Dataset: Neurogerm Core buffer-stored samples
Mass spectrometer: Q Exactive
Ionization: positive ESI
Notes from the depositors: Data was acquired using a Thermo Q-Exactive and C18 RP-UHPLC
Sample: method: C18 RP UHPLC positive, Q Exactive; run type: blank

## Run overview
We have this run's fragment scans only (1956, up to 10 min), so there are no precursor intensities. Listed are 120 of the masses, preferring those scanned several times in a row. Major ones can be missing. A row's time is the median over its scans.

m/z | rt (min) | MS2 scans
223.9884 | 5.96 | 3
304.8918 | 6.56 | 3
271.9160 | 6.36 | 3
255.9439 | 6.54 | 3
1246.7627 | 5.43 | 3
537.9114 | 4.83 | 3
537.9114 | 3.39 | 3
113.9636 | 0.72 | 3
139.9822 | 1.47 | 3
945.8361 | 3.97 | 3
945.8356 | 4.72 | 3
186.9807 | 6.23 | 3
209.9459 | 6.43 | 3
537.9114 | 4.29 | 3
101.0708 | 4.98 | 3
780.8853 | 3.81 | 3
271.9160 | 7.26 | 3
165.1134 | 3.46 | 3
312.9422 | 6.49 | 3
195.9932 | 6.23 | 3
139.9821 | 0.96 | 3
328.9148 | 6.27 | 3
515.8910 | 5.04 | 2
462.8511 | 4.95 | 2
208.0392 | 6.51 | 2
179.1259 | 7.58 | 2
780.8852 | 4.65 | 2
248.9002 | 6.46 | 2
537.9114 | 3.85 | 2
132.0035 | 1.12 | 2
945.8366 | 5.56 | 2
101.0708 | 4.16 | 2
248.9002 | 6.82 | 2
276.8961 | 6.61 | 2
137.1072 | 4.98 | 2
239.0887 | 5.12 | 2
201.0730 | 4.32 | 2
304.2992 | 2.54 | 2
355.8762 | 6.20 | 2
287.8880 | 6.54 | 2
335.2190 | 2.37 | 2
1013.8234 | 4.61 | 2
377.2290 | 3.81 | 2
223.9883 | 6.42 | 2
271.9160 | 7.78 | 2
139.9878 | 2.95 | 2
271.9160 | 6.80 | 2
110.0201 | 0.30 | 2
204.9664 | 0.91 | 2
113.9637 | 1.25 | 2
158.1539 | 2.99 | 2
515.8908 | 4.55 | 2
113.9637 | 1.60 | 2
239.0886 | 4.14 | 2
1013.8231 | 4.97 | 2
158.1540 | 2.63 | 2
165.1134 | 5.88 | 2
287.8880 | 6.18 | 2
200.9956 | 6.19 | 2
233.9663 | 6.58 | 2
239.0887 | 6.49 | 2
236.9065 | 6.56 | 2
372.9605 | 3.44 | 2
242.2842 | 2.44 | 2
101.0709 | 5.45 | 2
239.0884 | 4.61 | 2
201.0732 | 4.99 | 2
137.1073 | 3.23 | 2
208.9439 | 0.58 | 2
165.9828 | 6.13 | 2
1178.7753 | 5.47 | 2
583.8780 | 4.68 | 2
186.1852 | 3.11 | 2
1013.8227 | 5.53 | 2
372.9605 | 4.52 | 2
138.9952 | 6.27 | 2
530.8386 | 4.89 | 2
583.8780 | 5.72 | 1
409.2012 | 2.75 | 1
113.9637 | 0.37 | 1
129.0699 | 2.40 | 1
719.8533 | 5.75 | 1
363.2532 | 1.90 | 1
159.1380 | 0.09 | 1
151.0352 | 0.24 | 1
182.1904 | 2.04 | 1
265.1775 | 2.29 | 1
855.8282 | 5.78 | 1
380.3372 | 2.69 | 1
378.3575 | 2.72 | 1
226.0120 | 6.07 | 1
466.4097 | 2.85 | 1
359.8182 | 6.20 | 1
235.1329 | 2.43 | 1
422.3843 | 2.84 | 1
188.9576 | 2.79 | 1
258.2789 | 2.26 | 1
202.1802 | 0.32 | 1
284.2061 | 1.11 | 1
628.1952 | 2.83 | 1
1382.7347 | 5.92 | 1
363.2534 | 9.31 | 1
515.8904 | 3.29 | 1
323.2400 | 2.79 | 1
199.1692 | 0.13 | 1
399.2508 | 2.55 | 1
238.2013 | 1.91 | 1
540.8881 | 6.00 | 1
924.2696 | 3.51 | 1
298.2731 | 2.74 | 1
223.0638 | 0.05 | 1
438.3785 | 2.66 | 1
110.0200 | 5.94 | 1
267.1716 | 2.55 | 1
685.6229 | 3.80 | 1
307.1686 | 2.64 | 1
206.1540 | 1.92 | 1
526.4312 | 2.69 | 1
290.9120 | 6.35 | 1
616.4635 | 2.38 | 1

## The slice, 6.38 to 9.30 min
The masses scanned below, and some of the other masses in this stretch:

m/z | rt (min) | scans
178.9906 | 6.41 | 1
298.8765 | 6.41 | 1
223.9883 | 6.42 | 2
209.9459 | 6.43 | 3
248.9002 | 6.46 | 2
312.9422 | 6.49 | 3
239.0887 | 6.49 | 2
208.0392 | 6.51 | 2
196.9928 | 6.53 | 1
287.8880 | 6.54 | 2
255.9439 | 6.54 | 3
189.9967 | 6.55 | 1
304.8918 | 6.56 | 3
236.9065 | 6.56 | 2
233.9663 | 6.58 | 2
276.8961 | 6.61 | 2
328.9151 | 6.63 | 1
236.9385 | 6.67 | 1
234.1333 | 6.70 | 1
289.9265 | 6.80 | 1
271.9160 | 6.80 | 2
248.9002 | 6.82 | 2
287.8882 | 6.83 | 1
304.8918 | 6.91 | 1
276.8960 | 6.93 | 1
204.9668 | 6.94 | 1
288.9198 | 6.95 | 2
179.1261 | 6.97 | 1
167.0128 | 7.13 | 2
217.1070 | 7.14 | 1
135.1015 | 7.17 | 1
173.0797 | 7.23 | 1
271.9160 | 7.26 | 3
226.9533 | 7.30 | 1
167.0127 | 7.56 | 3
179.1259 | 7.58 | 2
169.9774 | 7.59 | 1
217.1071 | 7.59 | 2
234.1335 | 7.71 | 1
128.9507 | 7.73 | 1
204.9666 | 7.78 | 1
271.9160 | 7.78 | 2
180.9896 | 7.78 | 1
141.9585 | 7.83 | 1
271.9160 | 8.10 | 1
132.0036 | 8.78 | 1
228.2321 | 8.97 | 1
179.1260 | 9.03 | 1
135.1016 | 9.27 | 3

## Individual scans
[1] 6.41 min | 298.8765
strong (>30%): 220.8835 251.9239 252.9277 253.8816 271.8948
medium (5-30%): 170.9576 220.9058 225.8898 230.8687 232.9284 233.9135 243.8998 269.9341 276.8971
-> Reads as inorganic or metal-containing ion.

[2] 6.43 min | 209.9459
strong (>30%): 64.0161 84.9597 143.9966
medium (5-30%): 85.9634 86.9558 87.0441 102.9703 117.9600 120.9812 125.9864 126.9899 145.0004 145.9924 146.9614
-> Reads as inorganic or metal-containing ion.

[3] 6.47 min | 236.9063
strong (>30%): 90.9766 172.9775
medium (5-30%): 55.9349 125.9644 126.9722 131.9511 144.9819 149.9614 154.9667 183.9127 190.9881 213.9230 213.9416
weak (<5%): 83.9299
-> Reads as inorganic or metal-containing ion.

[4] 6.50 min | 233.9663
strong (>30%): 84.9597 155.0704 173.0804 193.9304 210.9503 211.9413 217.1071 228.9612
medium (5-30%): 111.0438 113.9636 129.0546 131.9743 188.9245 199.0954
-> Reads as inorganic or metal-containing ion.

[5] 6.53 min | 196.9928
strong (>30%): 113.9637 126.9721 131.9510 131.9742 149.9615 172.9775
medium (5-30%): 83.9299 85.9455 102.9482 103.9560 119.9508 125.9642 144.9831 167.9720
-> Reads as inorganic or metal-containing ion.

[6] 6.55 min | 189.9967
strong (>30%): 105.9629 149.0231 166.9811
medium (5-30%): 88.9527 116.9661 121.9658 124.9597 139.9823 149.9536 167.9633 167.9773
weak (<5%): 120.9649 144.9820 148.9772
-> Reads as inorganic or metal-containing ion.

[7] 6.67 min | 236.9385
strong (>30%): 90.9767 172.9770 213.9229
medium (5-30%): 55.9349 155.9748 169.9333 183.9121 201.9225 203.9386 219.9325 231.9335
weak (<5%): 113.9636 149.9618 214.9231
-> Reads as inorganic or metal-containing ion.

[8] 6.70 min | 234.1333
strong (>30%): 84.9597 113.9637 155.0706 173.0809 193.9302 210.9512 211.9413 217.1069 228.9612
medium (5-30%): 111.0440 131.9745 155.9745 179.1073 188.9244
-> Best ion formula, uncertain: C10H20NO5+. This ion alone may not settle the call. Much of the strong signal is not assigned to this ion.

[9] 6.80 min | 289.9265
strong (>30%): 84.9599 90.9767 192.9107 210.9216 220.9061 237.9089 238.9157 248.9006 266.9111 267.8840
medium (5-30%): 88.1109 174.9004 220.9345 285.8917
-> Reads as inorganic or metal-containing ion.

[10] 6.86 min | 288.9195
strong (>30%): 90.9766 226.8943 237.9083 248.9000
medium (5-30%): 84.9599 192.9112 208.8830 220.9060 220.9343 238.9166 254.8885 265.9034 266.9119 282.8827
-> Reads as inorganic or metal-containing ion.

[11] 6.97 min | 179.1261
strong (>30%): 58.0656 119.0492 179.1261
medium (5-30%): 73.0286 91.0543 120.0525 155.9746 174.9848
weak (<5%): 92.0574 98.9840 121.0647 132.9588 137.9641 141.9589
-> Composition C11H16NO+; not identified further. What was isolated is the M+1 isotope of that ion.

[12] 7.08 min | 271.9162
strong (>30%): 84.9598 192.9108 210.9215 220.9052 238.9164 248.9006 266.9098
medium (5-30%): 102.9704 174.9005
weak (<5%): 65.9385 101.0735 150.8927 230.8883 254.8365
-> Reads as inorganic or metal-containing ion.

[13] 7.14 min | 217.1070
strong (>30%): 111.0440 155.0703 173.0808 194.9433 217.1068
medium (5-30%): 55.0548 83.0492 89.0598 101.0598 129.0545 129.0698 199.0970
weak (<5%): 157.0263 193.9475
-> Tentatively Lactone G (AA-DEG), O=C1CCCCC(=O)OCCOCCO1 or a related isomer (C10H16O5, [M+H]+).
Peak formulas, by exact mass:
55.0548: C4H7+
83.0492: C5H7O+
89.0598: C4H9O2+
101.0598: C5H9O2+
111.0440: C6H7O2+
129.0545: C6H9O3+
155.0703: C8H11O3+
173.0808: C8H13O4+
199.0970: C10H15O4+
217.1068: C10H17O5+ (precursor)
Candidates for C10H16O5 [M+H]+, with the chance of each:
Lactone G (AA-DEG), O=C1CCCCC(=O)OCCOCCO1, p=0.31
not listed, p=0.69

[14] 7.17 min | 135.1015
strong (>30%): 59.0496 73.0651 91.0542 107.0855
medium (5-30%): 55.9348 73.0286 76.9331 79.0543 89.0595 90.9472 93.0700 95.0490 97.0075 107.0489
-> Likely formula C6H14O3 ([M+H]+, ion C6H15O3+). Likely class: Organooxygen compounds.
Peak formulas, by exact mass:
59.0496: C3H7O+
73.0286: C3H5O2+
73.0651: C4H9O+
89.0595: C4H9O2+
Candidates for C6H14O3 [M+H]+, with the chance of each:
2-(2-Ethoxyethoxy)ethanol, CCOCCOCCO, p=0.28
not listed, p=0.72

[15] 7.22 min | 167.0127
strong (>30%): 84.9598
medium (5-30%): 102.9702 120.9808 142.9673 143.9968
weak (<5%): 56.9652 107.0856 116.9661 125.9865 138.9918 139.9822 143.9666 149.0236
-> Reads as inorganic or metal-containing ion.

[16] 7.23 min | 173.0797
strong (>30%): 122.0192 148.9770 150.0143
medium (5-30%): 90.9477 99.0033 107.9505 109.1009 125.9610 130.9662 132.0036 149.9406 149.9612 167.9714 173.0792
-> Best ion formula, uncertain: C8H13O4+. The call may need more than this one scan. Much of the strong signal is not assigned to this ion.

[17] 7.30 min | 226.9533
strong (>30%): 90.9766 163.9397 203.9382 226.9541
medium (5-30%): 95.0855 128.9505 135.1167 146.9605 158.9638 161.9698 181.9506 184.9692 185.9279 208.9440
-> Reads as salt cluster ion.

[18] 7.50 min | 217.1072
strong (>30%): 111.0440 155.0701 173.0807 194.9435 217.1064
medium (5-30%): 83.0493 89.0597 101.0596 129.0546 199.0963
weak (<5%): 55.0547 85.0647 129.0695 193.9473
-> Tentatively Lactone G (AA-DEG), O=C1CCCCC(=O)OCCOCCO1 or a related isomer (C10H16O5, [M+H]+).
Peak formulas, by exact mass:
55.0547: C4H7+
83.0493: C5H7O+
85.0647: C5H9O+
89.0597: C4H9O2+
101.0596: C5H9O2+
111.0440: C6H7O2+
129.0546: C6H9O3+
155.0701: C8H11O3+
173.0807: C8H13O4+
199.0963: C10H15O4+
217.1064: C10H17O5+ (precursor)
Candidates for C10H16O5 [M+H]+, with the chance of each:
Lactone G (AA-DEG), O=C1CCCCC(=O)OCCOCCO1, p=0.31
not listed, p=0.69

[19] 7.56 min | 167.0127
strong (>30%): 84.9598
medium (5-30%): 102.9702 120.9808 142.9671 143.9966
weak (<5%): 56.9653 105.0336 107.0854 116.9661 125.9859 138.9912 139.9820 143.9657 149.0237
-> Reads as inorganic or metal-containing ion.

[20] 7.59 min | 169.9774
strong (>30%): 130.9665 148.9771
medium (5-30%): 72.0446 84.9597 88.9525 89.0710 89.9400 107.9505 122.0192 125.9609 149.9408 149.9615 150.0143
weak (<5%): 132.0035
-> Reads as inorganic or metal-containing ion.

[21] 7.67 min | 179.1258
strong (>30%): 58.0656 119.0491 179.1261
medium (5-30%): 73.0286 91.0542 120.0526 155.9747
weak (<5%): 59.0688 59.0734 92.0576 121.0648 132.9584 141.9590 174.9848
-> Composition C11H16NO+; not identified further. What was isolated is the M+1 isotope of that ion.

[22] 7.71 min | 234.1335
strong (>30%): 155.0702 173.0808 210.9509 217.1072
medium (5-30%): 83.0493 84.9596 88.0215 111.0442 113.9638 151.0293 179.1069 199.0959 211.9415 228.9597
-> Likely Lactone G (AA-DEG), O=C1CCCCC(=O)OCCOCCO1 or a close isomer (C10H16O5, [M+NH4]+).
Peak formulas, by exact mass:
83.0493: C5H7O+
111.0442: C6H7O2+
155.0702: C8H11O3+
173.0808: C8H13O4+
199.0959: C10H15O4+
217.1072: C10H17O5+
Candidates for C10H16O5 [M+NH4]+, with the chance of each:
Lactone G (AA-DEG), O=C1CCCCC(=O)OCCOCCO1, p=0.29
not listed, p=0.71

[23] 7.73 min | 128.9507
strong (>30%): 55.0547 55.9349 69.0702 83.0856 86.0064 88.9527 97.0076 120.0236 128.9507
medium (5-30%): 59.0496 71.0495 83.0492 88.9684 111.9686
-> Best ion formula, uncertain: C2H3Cl2O2+. Much of the strong signal is not assigned to this ion.

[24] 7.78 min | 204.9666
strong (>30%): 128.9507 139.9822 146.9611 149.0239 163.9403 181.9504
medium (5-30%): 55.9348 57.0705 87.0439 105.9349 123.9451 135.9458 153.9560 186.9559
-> Reads as inorganic or metal-containing ion.

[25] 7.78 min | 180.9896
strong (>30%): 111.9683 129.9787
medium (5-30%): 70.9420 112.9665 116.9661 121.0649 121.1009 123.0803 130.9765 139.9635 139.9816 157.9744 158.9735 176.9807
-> Reads as calcium adduct ion (CaC3H6N2O3Na+).

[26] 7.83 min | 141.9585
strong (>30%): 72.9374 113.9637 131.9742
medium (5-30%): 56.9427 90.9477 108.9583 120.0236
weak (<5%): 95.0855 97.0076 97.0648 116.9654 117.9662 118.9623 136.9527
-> Reads as inorganic or metal-containing ion.

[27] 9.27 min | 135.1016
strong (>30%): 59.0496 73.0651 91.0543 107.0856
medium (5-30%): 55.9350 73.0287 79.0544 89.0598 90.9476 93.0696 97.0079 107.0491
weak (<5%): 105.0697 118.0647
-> Likely formula C6H14O3 ([M+H]+, ion C6H15O3+).
Peak formulas, by exact mass:
59.0496: C3H7O+
73.0287: C3H5O2+
73.0651: C4H9O+
89.0598: C4H9O2+
Candidates for C6H14O3 [M+H]+, with the chance of each:
2-(2-Ethoxyethoxy)ethanol, CCOCCOCCO, p=0.28
not listed, p=0.72

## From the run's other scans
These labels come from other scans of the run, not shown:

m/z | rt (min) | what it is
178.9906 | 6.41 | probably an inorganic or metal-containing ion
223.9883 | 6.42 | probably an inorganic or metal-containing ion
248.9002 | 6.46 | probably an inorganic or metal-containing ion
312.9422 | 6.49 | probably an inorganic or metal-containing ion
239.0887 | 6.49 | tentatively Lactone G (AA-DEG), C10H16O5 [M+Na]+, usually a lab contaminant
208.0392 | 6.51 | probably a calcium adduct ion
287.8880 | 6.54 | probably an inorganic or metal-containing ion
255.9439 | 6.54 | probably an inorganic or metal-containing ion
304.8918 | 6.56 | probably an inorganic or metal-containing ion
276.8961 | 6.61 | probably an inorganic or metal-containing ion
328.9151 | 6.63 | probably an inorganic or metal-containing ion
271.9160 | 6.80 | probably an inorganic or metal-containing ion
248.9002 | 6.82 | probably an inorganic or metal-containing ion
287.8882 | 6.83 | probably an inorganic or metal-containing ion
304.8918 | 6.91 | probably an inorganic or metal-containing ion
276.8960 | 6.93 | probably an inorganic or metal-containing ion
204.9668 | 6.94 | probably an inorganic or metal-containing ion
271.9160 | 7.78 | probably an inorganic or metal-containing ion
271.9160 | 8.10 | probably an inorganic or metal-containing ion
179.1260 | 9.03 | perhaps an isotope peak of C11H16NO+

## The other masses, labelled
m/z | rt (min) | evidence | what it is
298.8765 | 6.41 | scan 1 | probably an inorganic or metal-containing ion
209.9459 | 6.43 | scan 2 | probably an inorganic or metal-containing ion
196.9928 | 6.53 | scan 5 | probably an inorganic or metal-containing ion
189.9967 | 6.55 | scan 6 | probably an inorganic or metal-containing ion
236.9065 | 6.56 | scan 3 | probably an inorganic or metal-containing ion
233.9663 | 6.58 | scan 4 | probably an inorganic or metal-containing ion
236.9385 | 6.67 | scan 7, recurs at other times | probably an inorganic or metal-containing ion (perhaps background, or a peak's tail)
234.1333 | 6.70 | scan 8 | tentatively C10H20NO5+ (the spectrum may be mixed)
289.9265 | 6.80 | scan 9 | probably an inorganic or metal-containing ion
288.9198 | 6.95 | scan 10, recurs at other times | probably an inorganic or metal-containing ion (perhaps background, or a peak's tail)
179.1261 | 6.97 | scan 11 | perhaps an isotope peak of C11H16NO+
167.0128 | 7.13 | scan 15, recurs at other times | probably an inorganic or metal-containing ion (perhaps background, or a peak's tail)
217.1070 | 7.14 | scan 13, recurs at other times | tentatively Lactone G (AA-DEG) or an isomer, C10H16O5 [M+H]+, usually a lab contaminant (perhaps background, or a peak's tail)
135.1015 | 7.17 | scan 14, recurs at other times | probably C6H14O3 [M+H]+ (perhaps background, or a peak's tail)
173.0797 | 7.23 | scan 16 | tentatively C8H13O4+ (the spectrum may be mixed)
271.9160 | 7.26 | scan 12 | probably an inorganic or metal-containing ion
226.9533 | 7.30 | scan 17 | probably a salt cluster ion
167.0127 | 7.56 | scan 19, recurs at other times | probably an inorganic or metal-containing ion (perhaps background, or a peak's tail)
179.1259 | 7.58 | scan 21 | perhaps an isotope peak of C11H16NO+
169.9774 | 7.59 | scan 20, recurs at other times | probably an inorganic or metal-containing ion (perhaps background, or a peak's tail)
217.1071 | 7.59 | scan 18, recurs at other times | tentatively Lactone G (AA-DEG) or an isomer, C10H16O5 [M+H]+, usually a lab contaminant (perhaps background, or a peak's tail)
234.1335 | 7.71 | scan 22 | likely Lactone G (AA-DEG) or an isomer, C10H16O5 [M+NH4]+, usually a lab contaminant
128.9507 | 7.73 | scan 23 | tentatively C2H3Cl2O2+ (the spectrum may be mixed)
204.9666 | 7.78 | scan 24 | probably an inorganic or metal-containing ion
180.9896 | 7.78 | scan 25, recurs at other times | probably a calcium adduct ion (perhaps background, or a peak's tail)
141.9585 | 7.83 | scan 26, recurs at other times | probably an inorganic or metal-containing ion (perhaps background, or a peak's tail)
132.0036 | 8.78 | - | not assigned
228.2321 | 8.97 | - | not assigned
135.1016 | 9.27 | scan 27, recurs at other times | probably C6H14O3 [M+H]+ (perhaps background, or a peak's tail)